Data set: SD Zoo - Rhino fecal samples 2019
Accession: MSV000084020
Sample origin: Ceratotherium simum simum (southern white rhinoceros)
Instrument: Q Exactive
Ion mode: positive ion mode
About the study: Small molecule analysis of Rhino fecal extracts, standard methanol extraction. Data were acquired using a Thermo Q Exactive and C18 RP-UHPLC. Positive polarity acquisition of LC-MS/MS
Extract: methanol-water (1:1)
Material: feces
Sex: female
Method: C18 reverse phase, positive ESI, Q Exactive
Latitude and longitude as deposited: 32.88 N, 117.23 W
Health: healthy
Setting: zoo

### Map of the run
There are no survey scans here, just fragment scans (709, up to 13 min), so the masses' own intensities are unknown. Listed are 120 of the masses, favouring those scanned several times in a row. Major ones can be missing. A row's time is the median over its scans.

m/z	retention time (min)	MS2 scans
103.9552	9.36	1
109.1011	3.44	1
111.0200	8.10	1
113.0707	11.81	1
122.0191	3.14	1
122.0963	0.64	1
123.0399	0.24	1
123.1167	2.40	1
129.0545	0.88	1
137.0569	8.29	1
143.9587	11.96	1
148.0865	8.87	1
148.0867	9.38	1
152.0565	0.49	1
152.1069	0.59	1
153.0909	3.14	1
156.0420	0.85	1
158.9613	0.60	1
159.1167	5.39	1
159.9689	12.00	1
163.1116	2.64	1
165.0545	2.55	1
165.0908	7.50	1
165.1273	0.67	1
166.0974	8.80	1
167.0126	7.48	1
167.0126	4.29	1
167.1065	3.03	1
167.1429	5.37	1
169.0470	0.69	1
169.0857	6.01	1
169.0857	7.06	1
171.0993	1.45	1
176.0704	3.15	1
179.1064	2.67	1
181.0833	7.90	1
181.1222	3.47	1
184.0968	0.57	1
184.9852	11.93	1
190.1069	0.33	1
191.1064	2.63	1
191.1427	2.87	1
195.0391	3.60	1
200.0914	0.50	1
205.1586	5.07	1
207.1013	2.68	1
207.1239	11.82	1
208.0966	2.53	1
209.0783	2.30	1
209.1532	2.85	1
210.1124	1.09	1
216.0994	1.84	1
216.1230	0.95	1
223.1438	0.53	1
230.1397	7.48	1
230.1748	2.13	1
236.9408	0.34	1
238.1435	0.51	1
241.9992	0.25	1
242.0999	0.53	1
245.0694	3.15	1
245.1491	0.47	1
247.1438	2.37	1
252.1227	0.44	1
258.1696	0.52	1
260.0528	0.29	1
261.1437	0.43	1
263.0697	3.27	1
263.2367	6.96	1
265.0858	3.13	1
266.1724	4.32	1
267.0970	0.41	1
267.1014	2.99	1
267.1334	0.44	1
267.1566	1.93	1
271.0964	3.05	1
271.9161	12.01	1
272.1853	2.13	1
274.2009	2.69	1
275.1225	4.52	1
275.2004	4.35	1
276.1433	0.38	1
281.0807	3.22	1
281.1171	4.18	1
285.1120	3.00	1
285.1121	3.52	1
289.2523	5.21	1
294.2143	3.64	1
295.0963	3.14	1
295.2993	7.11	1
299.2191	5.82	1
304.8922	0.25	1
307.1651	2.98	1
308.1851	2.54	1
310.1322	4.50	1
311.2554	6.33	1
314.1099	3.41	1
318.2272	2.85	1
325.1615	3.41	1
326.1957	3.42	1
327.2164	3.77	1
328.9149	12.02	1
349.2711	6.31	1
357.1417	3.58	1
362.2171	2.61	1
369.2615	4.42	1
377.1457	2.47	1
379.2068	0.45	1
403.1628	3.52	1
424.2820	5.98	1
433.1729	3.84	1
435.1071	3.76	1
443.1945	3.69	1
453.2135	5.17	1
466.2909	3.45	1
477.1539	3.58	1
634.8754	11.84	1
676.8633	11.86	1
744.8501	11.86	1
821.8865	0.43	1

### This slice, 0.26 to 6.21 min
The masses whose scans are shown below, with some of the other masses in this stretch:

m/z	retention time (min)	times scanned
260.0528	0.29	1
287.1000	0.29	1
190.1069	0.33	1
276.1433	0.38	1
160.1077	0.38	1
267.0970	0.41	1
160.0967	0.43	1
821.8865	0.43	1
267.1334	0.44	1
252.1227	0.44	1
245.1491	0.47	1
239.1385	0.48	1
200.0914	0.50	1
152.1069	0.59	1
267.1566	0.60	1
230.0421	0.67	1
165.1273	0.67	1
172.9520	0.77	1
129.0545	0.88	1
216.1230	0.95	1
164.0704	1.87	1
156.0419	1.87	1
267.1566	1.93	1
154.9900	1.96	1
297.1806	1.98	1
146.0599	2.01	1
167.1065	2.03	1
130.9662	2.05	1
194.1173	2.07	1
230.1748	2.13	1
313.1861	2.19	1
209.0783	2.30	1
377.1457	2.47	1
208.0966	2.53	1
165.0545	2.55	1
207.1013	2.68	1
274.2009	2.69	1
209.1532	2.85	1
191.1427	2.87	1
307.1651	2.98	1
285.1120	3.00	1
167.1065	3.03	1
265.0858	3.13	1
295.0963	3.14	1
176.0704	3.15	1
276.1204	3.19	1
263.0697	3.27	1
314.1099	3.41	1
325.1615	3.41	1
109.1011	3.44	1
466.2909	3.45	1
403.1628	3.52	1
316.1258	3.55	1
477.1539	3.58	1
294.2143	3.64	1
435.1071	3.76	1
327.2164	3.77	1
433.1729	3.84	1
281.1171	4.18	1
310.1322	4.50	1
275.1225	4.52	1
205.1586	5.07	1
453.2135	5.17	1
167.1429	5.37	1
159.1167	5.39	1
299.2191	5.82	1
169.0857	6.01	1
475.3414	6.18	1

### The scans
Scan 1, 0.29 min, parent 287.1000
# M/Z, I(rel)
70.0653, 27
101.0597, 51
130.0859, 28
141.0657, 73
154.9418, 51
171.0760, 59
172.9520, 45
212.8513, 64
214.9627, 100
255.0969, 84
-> Small ions: 171.0760 C7H11N2O3+, 141.0657 C6H9N2O2+, 130.0859 C6H12NO2+, 101.0597 C5H9O2+, 70.0653 C4H8N+. Formula: undetermined. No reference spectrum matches.

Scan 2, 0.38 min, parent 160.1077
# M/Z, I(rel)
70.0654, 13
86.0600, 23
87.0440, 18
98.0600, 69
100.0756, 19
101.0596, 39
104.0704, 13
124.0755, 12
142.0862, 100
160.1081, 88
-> Ion C6H14N3O2+, likely [M+H]+ of C6H13N3O2; structure open.
Peak assignments:
- 70.0654 C4H8N+ (C2H6N2O2 lost)
- 86.0600 C4H8NO+ (C2H6N2O lost)
- 87.0440 C4H7O2+ (C2H7N3 lost)
- 98.0600 C5H8NO+ (CH6N2O lost)
- 100.0756 C5H10NO+ (CH4N2O lost)
- 101.0596 C5H9O2+ (CH5N3 lost)
- 104.0704 C4H10NO2+ (C2H4N2 lost)
- 160.1081 precursor
Structure candidates for C6H13N3O2 [M+H]+, most likely first:
- delta-guanidinovaleric acid, N=C(N)NCCCCC(=O)O, p=14%
- none of these, p=86%

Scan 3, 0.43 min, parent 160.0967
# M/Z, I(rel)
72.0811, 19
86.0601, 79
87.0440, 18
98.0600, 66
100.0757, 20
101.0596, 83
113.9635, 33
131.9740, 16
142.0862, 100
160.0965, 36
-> Ion C7H14NO3+, likely [M+H]+ of C7H13NO3; structure open. Likely class: Pyrrolidines.
Peak assignments:
- 72.0811 C4H10N+ (C3H4O3 lost)
- 86.0601 C4H8NO+ (C3H6O2 lost)
- 87.0440 C4H7O2+ (C3H7NO lost)
- 98.0600 C5H8NO+ (C2H6O2 lost)
- 100.0757 C5H10NO+ (C2H4O2 lost)
- 101.0596 C5H9O2+ (C2H5NO lost)
- 142.0862 C7H12NO2+ (H2O lost)
- 160.0965 precursor
Structure candidates for C7H13NO3 [M+H]+, most likely first:
- 1-(2,3-dihydroxypropyl)pyrrolidin-2-one, O=C1CCCN1CC(O)CO (in silico), p=19%
- none of these, p=81%

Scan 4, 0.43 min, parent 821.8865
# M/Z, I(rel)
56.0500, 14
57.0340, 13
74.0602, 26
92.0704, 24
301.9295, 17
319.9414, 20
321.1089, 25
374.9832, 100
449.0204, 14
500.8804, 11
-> Small ions: 92.0704 C3H10NO2+, 74.0602 C3H8NO+, 57.0340 C3H5O+, 56.0500 C3H6N+. Formula: undetermined. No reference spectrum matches.

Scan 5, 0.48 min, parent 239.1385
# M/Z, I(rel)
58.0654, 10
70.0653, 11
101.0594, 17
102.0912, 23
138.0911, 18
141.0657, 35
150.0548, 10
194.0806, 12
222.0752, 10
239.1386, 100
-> Tentative composition C12H19N2O3+.
Peak assignments:
- 58.0654 C3H8N+
- 70.0653 C4H8N+
- 101.0594 C5H9O2+
- 102.0912 C5H12NO+
- 138.0911 C8H12NO+
- 141.0657 C6H9N2O2+ (C6H10O lost)
- 150.0548 C8H8NO2+ (C4H11NO lost)
- 194.0806 C10H12NO3+ (C2H7N lost)
- 239.1386 precursor

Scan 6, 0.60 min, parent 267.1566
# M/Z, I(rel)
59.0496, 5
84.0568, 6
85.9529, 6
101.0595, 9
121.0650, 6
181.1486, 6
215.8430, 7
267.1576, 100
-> Composition C13H24NaO4+; not identified further. Another ion of the same compound would help confirm this.
Peak assignments:
- 59.0496 C3H7O+
- 101.0595 C5H9O2+
- 121.0650 C8H9O+
- 267.1576 precursor

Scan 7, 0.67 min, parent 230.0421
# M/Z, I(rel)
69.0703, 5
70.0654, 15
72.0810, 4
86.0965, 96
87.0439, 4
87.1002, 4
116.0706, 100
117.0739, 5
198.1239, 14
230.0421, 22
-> Tentative composition C10H9NNaO4+. Another ion of the same compound would help confirm this. Some main peaks are unassigned, so the spectrum may be mixed.

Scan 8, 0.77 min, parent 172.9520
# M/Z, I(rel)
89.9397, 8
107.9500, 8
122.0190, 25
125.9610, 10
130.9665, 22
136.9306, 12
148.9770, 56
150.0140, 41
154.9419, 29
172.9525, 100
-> Reads as inorganic or metal-containing ion.

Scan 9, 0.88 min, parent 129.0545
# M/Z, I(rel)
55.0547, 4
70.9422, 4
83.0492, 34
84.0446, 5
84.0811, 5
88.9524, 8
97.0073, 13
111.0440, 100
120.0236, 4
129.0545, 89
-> Composition C6H9O3+; not identified further. Another ion of the same compound would help confirm this.
Peak assignments:
- 83.0492 C5H7O+ (CH2O2 lost)
- 111.0440 C6H7O2+ (H2O lost)
- 129.0545 precursor

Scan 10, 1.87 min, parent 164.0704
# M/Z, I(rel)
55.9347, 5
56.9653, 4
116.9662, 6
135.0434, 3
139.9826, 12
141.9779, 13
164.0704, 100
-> Composition C9H10NO2+; not identified further. This scan alone may not settle the call.

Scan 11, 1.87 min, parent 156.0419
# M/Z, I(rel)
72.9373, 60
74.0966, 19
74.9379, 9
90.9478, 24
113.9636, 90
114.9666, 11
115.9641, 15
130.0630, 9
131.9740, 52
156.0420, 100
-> Formula: undetermined. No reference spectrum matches.

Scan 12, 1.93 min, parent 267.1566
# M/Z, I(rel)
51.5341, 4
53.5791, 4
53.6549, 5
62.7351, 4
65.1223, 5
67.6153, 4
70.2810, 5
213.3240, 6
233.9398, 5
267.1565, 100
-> Tentative composition C13H24NaO4+. Another ion of the same compound would help confirm this.

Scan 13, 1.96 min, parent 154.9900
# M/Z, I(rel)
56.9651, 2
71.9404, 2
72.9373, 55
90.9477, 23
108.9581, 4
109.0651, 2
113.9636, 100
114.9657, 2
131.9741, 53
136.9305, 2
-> Reads as inorganic or metal-containing ion.

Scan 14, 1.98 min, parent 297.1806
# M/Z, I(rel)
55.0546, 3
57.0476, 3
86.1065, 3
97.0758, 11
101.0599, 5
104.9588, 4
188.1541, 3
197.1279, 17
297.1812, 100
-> Tentative composition C15H25N2O4+. This scan alone may not settle the call.
Peak assignments:
- 55.0546 C4H7+
- 97.0758 C5H9N2+
- 101.0599 C5H9O2+
- 197.1279 C10H17N2O2+
- 297.1812 precursor

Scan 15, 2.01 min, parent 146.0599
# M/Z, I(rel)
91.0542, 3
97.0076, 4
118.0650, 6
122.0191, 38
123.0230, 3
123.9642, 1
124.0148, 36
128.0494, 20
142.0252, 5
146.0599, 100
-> Composition C9H8NO+; not identified further.

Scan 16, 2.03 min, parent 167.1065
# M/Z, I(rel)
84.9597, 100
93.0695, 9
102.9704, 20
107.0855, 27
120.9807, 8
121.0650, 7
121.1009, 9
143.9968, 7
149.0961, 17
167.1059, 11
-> Composition C10H15O2+; not identified further. Some main peaks are unassigned, so the spectrum may be mixed.

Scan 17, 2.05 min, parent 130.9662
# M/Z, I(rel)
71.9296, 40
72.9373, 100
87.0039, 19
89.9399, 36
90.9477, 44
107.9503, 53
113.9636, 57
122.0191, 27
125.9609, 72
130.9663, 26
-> Reads as inorganic or metal-containing ion.

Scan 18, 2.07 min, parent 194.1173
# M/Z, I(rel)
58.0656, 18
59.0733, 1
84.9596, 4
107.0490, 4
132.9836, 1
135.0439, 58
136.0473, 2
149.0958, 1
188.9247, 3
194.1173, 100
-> Tentatively (4-carboxyphenyl)methyl-trimethylazanium, C[N+](C)(C)Cc1ccc(C(=O)O)cc1 (C11H16NO2, [M]+).
Peak assignments:
- 58.0656 C3H8N+
- 107.0490 C7H7O+ (C4H9NO lost)
- 135.0439 C8H7O2+ (C3H9N lost)
- 194.1173 precursor
Structure candidates for C11H16NO2 [M]+, most likely first:
- (4-carboxyphenyl)methyl-trimethylazanium, C[N+](C)(C)Cc1ccc(C(=O)O)cc1, p=57%
- (3-carboxyphenyl)methyl-trimethylazanium, C[N+](C)(C)Cc1cccc(C(=O)O)c1, p=6%
- none of these, p=37%

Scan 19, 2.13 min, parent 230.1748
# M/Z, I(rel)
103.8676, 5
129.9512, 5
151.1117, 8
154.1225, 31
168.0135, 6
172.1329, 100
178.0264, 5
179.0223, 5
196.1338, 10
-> Ion C12H24NO3+, likely [M+H]+ of C12H23NO3; structure open.
Peak assignments:
- 151.1117 C10H15O+
- 154.1225 C9H16NO+ (C3H8O2 lost)
- 172.1329 C9H18NO2+ (C3H6O lost)
- 196.1338 C11H18NO2+

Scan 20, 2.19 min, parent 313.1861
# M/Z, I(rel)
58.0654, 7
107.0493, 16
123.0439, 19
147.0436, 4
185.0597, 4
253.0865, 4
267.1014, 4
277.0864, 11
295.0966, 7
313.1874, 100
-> Small ions: 107.0493 C7H7O+, 58.0654 C3H8N+. Formula: undetermined. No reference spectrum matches.

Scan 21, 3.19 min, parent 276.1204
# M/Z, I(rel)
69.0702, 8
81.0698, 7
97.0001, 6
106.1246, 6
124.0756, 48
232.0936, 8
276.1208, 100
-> Tentative composition C13H19NNaO4+.
Peak assignments:
- 69.0702 C5H9+
- 81.0698 C6H9+
- 124.0756 C7H10NO+
- 232.0936 C11H15NNaO3+ (C2H4O lost)
- 276.1208 precursor
Structure candidates for C13H19NO4 [M+Na]+, most likely first:
- CCOC(=O)Cc1c(C(=O)OCC)c(C)cn1C, p=12%
- none of these, p=88%

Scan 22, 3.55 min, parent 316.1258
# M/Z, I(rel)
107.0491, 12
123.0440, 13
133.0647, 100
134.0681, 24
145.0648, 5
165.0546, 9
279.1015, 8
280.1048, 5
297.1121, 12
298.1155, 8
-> [M+H]+ of C18H18O5; a weak lead is 6-Hydroxyenterolactone, O=C1OCC(Cc2cccc(O)c2)C1Cc1cc(O)ccc1O or something close to it. Likely class: Furanoid lignans. The selected precursor is its M+1 isotope peak.

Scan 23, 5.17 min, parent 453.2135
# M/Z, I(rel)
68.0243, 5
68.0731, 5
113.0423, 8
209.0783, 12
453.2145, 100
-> Tentative composition C27H30N2NaO3+. Another ion of the same compound would help confirm this.

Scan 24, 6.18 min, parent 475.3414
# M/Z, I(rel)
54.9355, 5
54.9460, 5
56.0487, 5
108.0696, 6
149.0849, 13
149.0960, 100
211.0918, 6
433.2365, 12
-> Tentative composition C29H47O5+.
Peak assignments:
- 149.0960 C10H13O+

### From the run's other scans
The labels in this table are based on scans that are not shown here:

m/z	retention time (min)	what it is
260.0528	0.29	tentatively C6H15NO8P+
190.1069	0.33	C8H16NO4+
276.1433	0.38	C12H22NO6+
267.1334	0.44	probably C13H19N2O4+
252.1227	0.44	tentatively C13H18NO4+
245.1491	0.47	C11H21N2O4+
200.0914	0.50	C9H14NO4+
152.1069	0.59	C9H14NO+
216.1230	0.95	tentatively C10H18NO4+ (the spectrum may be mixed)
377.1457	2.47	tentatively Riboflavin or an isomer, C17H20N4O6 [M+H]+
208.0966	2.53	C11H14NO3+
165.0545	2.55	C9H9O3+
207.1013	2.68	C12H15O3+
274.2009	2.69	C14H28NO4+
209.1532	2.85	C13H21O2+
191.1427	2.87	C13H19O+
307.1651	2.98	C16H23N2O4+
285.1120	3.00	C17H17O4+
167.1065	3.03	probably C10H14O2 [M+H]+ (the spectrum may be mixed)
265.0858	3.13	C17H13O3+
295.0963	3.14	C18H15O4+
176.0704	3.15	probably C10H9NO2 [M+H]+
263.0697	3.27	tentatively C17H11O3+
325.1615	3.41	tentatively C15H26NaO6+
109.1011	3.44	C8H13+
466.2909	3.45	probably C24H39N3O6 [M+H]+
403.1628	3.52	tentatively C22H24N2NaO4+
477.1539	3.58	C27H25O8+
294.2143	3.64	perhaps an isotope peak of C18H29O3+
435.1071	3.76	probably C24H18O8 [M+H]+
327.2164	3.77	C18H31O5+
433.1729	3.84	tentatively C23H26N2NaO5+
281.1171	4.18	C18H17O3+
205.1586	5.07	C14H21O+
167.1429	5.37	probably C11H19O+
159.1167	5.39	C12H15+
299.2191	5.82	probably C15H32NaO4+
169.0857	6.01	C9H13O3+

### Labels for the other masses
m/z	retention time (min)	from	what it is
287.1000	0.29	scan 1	no label
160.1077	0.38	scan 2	probably C6H13N3O2 [M+H]+
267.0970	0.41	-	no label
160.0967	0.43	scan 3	probably C7H13NO3 [M+H]+
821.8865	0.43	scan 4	no label
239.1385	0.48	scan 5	tentatively C12H19N2O3+
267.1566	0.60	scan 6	probably C13H24NaO4+
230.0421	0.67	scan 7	tentatively C10H9NNaO4+ (the spectrum may be mixed)
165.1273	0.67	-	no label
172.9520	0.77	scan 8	probably an inorganic or metal-containing ion
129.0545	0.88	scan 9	probably C6H9O3+
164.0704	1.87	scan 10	probably C9H10NO2+
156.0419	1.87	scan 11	no label
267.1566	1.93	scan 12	tentatively C13H24NaO4+
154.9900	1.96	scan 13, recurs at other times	probably an inorganic or metal-containing ion (perhaps background, or a peak's tail)
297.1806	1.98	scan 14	tentatively C15H25N2O4+
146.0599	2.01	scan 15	probably C9H8NO+
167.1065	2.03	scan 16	probably C10H15O2+ (the spectrum may be mixed)
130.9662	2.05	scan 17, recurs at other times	probably an inorganic or metal-containing ion (perhaps background, or a peak's tail)
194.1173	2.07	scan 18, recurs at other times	tentatively (4-carboxyphenyl)methyl-trimethylazanium, C11H16NO2 [M]+, usually a lab contaminant (perhaps background, or a peak's tail)
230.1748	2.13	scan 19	probably C12H23NO3 [M+H]+
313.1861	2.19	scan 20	no label
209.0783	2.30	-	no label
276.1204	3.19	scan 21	tentatively C13H19NNaO4+
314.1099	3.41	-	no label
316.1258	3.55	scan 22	perhaps an isotope peak of C18H19O5+
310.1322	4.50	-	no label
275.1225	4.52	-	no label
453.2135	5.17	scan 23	tentatively C27H30N2NaO3+
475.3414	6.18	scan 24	tentatively C29H47O5+